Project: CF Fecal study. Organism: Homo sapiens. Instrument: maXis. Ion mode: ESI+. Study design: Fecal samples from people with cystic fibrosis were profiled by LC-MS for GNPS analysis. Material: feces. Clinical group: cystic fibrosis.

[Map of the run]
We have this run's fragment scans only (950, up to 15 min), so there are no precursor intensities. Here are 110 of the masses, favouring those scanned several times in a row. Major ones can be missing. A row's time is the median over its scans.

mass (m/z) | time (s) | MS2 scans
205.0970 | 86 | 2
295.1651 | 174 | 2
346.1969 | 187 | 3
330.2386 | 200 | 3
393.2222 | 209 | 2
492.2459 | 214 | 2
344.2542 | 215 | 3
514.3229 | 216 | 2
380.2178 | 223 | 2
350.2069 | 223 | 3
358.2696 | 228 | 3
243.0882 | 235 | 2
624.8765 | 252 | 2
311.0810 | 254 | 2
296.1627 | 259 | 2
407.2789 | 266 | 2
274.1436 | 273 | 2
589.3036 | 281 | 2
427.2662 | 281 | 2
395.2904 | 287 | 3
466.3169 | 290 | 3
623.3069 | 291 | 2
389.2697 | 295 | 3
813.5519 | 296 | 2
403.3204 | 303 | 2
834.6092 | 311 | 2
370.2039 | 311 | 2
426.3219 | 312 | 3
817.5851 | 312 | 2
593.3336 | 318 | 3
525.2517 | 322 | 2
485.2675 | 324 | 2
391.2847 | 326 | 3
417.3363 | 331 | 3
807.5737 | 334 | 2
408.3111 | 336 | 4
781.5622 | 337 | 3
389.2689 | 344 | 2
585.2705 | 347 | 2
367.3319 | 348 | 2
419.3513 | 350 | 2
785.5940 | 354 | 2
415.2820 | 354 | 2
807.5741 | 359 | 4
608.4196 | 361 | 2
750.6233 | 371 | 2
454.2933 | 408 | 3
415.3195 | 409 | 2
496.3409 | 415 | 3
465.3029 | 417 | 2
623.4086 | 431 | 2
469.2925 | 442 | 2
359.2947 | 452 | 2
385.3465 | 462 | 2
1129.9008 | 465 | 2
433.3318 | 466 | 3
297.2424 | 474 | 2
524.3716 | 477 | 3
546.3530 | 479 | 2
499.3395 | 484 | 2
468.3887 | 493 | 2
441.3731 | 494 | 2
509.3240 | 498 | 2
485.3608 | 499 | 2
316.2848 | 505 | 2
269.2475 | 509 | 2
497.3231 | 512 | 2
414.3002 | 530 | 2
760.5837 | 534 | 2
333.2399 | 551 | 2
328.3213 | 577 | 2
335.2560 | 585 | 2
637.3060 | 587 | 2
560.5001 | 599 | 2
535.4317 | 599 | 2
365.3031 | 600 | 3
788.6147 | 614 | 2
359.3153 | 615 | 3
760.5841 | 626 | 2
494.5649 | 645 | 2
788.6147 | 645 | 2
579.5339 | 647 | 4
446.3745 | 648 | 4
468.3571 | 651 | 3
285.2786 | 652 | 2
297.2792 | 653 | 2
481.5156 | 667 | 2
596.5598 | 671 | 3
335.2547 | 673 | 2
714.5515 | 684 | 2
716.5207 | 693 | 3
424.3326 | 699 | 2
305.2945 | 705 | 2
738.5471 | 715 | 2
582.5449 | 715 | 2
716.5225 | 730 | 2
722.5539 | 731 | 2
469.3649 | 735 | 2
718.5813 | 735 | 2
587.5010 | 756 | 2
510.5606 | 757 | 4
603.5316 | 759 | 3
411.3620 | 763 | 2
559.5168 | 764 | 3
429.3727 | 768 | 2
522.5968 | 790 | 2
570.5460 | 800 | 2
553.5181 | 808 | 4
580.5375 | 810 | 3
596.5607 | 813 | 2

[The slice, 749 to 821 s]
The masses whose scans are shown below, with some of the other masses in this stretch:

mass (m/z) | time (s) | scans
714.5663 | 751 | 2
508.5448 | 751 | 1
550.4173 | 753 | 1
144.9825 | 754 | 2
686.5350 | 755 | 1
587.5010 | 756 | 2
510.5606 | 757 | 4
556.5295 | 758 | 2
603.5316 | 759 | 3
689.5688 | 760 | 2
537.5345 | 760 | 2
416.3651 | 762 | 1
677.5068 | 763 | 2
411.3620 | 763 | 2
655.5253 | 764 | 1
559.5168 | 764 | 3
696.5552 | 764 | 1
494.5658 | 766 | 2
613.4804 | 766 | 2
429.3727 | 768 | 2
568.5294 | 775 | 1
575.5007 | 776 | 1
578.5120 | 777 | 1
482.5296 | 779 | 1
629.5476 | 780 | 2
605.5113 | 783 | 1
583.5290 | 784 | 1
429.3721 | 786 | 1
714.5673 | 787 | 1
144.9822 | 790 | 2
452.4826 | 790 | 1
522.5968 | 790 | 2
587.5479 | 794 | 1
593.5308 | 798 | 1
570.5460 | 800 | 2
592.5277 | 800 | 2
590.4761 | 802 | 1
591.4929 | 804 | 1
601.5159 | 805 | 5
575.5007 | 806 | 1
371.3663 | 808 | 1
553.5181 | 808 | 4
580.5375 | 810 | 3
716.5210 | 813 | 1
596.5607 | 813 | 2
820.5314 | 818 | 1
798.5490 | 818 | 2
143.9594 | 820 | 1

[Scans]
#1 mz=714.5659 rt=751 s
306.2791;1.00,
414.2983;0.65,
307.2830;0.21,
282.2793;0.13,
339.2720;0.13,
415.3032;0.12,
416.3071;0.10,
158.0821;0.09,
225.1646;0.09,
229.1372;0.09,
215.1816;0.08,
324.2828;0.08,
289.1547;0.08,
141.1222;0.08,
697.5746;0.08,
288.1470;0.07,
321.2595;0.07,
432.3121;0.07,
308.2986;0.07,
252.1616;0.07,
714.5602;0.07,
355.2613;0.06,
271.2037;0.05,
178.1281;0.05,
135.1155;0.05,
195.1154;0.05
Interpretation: Best ion formula, uncertain: C44H76NO6+.
Fragment ions: m/z 225.1646 C17H21+; m/z 282.2793 C18H36NO+; m/z 306.2791 C20H36NO+; m/z 355.2613 C24H35O2+; m/z 414.2983 C26H40NO3+; m/z 432.3121 C26H42NO4+; m/z 714.5602 C44H76NO6+ (precursor)

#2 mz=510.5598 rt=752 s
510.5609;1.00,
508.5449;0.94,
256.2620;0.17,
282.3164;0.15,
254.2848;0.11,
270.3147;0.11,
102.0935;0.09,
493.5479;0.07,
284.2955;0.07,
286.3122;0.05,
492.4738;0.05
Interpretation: The ion is C34H72NO+.

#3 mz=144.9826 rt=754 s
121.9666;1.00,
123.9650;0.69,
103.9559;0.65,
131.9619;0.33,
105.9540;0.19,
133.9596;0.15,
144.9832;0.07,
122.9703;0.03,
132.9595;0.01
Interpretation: Reads as inorganic or metal-containing ion.

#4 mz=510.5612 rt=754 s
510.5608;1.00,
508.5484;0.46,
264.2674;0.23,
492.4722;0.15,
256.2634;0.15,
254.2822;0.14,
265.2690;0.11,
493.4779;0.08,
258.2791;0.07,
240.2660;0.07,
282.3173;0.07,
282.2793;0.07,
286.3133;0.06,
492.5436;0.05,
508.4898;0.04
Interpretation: The ion is C34H72NO+. A better scan would help confirm this.

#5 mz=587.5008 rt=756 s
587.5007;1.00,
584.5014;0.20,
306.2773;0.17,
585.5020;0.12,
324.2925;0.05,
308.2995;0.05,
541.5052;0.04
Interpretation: Reads as inorganic or metal-containing ion.

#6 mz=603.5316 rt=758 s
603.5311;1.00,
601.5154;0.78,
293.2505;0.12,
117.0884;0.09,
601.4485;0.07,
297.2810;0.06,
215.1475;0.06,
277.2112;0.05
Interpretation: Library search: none. Tentative formulas, best first: C34H71N2O6+, score 0.10.

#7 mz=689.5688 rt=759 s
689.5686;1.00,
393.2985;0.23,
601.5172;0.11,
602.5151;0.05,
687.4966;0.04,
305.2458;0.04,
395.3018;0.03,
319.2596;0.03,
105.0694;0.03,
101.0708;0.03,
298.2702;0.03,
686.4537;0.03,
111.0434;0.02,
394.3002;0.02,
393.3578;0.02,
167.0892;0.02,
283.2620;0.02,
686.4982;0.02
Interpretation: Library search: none. No confident formula. Fragments with one fitting formula: 105.0694 C8H9+, 101.0708 C4H9N2O+.

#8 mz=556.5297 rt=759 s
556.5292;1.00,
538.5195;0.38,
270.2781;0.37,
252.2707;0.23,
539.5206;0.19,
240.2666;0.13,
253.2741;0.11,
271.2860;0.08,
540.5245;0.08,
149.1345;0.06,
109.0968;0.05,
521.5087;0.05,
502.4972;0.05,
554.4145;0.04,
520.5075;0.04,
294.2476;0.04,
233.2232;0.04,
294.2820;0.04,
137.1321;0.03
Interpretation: The ion is C34H70NO4+. A better scan would help confirm this.

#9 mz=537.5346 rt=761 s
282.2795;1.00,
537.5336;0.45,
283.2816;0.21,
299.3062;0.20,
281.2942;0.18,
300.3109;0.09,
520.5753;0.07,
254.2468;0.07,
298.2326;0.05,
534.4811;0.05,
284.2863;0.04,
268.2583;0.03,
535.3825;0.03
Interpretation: [M+H]+ of C34H68N2O2; a weak lead is N-[2-(hexadecanoylamino)ethyl]hexadecanamide, CCCCCCCCCCCCCCCC(=O)NCCNC(=O)CCCCCCCCCCCCCCC or something close to it.
Fragment ions: m/z 254.2468 C16H32NO+; m/z 281.2942 C18H37N2+; m/z 282.2795 C18H36NO+; m/z 299.3062 C18H39N2O+; m/z 537.5336 C34H69N2O2+ (precursor)

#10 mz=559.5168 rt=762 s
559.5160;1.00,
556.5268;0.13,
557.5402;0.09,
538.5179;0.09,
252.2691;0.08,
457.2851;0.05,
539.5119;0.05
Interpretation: Comes out with scan 9, and together they fit one molecule, C34H68N2O2, as [M+H]+ there and [M+Na]+ here. The ion is then C34H68N2NaO2+.

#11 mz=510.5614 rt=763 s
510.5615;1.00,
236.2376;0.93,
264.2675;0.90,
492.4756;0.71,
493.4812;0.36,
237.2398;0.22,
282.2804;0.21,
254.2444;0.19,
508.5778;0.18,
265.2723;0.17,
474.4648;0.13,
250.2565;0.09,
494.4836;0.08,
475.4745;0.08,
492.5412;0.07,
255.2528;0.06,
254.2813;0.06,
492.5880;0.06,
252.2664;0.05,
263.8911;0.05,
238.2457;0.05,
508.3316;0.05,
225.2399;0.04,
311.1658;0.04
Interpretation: The ion is C34H72NO+. A better scan would help confirm this.

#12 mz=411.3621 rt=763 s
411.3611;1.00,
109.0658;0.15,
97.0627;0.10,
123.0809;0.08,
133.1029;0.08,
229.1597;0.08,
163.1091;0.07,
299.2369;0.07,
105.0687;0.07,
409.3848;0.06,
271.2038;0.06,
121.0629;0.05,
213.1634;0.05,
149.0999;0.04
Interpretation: Best ion formula, uncertain: C29H47O+. A better scan would help confirm this.

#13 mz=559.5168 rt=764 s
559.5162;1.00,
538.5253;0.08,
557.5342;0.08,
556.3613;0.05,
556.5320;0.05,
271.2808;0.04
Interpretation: Comes out with scan 9, and together they fit one molecule, C34H68N2O2, as [M+H]+ there and [M+Na]+ here. That would make the ion C34H68N2NaO2+.

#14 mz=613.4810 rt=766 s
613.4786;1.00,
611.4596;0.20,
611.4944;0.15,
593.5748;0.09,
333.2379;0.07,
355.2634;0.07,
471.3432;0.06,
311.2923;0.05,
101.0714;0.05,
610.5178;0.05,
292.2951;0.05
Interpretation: Best ion formula, uncertain: C39H65O5+. A better scan would help confirm this.

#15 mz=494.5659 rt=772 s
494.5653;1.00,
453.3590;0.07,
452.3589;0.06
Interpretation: The ion is C34H72N+. A better scan would help confirm this.

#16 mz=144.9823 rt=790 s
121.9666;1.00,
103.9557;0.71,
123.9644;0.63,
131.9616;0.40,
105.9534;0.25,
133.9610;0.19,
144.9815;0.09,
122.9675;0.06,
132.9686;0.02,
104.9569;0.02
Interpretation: Reads as inorganic or metal-containing ion.

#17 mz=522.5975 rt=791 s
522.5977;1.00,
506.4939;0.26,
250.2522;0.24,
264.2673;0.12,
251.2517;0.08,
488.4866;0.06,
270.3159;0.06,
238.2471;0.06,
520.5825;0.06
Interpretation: The ion is C36H76N+. A better scan would help confirm this.

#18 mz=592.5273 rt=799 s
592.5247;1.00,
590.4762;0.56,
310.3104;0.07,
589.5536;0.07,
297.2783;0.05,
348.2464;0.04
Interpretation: The ion is C35H71NNaO4+. This ion alone may not settle the call.

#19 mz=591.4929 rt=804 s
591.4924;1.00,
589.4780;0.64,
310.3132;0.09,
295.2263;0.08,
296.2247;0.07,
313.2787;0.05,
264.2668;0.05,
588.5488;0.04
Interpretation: The ion is C35H68NaO5+.

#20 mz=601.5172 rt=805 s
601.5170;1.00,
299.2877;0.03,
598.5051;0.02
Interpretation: Best ion formula, uncertain: C37H70NaO4+. A better scan would help confirm this.

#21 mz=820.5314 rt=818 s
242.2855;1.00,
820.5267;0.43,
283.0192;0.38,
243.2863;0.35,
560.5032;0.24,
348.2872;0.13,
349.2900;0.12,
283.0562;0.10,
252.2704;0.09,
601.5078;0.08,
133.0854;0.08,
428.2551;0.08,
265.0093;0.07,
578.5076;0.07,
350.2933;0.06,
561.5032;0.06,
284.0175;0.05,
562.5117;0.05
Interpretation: The ion is C40H80NNaO12P+. This ion alone may not settle the call.

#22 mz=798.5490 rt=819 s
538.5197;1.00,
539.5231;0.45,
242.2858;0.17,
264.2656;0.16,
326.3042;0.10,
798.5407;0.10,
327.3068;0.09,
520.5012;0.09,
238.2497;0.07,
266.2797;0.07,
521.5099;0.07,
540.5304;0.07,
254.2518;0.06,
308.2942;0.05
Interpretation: Probably PI-Cer 34:0;O3, C40H80NO12P, as [M+H]+.
Fragment ions: m/z 308.2942 C20H38NO+; m/z 326.3042 C20H40NO2+; m/z 521.5099 C38H65+; m/z 538.5197 C34H68NO3+; m/z 798.5407 C40H81NO12P+ (precursor)

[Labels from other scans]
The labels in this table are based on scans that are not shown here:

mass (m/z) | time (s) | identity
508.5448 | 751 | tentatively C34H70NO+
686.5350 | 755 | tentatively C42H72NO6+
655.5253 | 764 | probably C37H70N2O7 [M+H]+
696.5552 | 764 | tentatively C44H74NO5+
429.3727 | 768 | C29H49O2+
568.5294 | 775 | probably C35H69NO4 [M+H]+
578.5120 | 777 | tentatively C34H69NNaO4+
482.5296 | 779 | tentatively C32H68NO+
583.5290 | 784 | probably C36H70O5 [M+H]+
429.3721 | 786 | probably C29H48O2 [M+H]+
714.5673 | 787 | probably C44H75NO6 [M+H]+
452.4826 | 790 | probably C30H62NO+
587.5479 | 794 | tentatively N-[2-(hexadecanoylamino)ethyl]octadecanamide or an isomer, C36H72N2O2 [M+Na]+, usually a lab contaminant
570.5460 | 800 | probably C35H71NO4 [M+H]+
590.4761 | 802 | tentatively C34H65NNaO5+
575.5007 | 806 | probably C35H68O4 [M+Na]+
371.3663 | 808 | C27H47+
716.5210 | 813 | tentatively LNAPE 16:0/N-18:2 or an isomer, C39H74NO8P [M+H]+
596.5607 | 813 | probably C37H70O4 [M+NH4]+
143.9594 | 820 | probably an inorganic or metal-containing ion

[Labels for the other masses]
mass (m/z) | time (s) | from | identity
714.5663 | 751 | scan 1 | tentatively C44H76NO6+
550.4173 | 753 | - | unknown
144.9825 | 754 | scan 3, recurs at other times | probably an inorganic or metal-containing ion (perhaps background, or a peak's tail)
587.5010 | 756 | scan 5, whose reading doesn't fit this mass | unknown
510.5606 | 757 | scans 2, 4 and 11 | probably C34H72NO+
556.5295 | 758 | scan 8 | probably C34H70NO4+
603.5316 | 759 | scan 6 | unknown
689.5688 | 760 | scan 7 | unknown
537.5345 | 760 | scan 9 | tentatively N-[2-(hexadecanoylamino)ethyl]hexadecanamide or an isomer, C34H68N2O2 [M+H]+, usually a lab contaminant
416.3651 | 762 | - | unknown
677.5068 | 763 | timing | probably [M+Na]+ of the molecule that gives 655.5253 (C37H70N2O7)
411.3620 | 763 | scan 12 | tentatively C29H47O+
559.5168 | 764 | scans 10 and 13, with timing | probably [M+Na]+ of the molecule that gives 537.5345 (tentatively N-[2-(hexadecanoylamino)ethyl]hexadecanamide or an isomer), usually a lab contaminant
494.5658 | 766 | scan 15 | probably C34H72N+
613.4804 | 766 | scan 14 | tentatively C39H65O5+
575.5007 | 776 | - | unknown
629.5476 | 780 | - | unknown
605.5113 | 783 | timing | probably [M+Na]+ of the molecule that gives 583.5290 (C36H70O5)
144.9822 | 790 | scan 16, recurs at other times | probably an inorganic or metal-containing ion (perhaps background, or a peak's tail)
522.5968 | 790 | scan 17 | probably C36H76N+
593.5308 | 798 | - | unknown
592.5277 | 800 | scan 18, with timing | probably [M+Na]+ of the molecule that gives 570.5460 (C35H71NO4)
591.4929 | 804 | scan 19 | probably C35H68NaO5+
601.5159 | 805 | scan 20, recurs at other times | tentatively C37H70NaO4+ (perhaps background, or a peak's tail)
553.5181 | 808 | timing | probably [M+H]+ of the molecule that gives 575.5007 (C35H68O4)
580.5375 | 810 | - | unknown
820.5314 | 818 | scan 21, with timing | probably [M+Na]+ of the molecule that gives 798.5490 (likely PI-Cer 34:0;O3)
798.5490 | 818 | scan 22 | likely PI-Cer 34:0;O3, C40H80NO12P [M+H]+

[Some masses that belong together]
- At 760 s, 2 masses probably come from one molecule, tentatively N-[2-(hexadecanoylamino)ethyl]hexadecanamide or an isomer (C34H68N2O2), usually a lab contaminant: 537.5345 [M+H]+ and 559.5168 [M+Na]+.
- At 764 s, 2 masses probably come from one molecule, C37H70N2O7: 655.5253 [M+H]+ and 677.5068 [M+Na]+.
- At 784 s, 2 masses probably come from one molecule, C36H70O5: 583.5290 [M+H]+ and 605.5113 [M+Na]+.
- At 800 s, 2 masses probably come from one molecule, C35H71NO4: 570.5460 [M+H]+ and 592.5277 [M+Na]+.
- At 806 s, 2 masses probably come from one molecule, C35H68O4: 575.5007 [M+Na]+ and 553.5181 [M+H]+.
- At 818 s, 2 masses probably come from one molecule, likely PI-Cer 34:0;O3 (C40H80NO12P): 798.5490 [M+H]+ and 820.5314 [M+Na]+.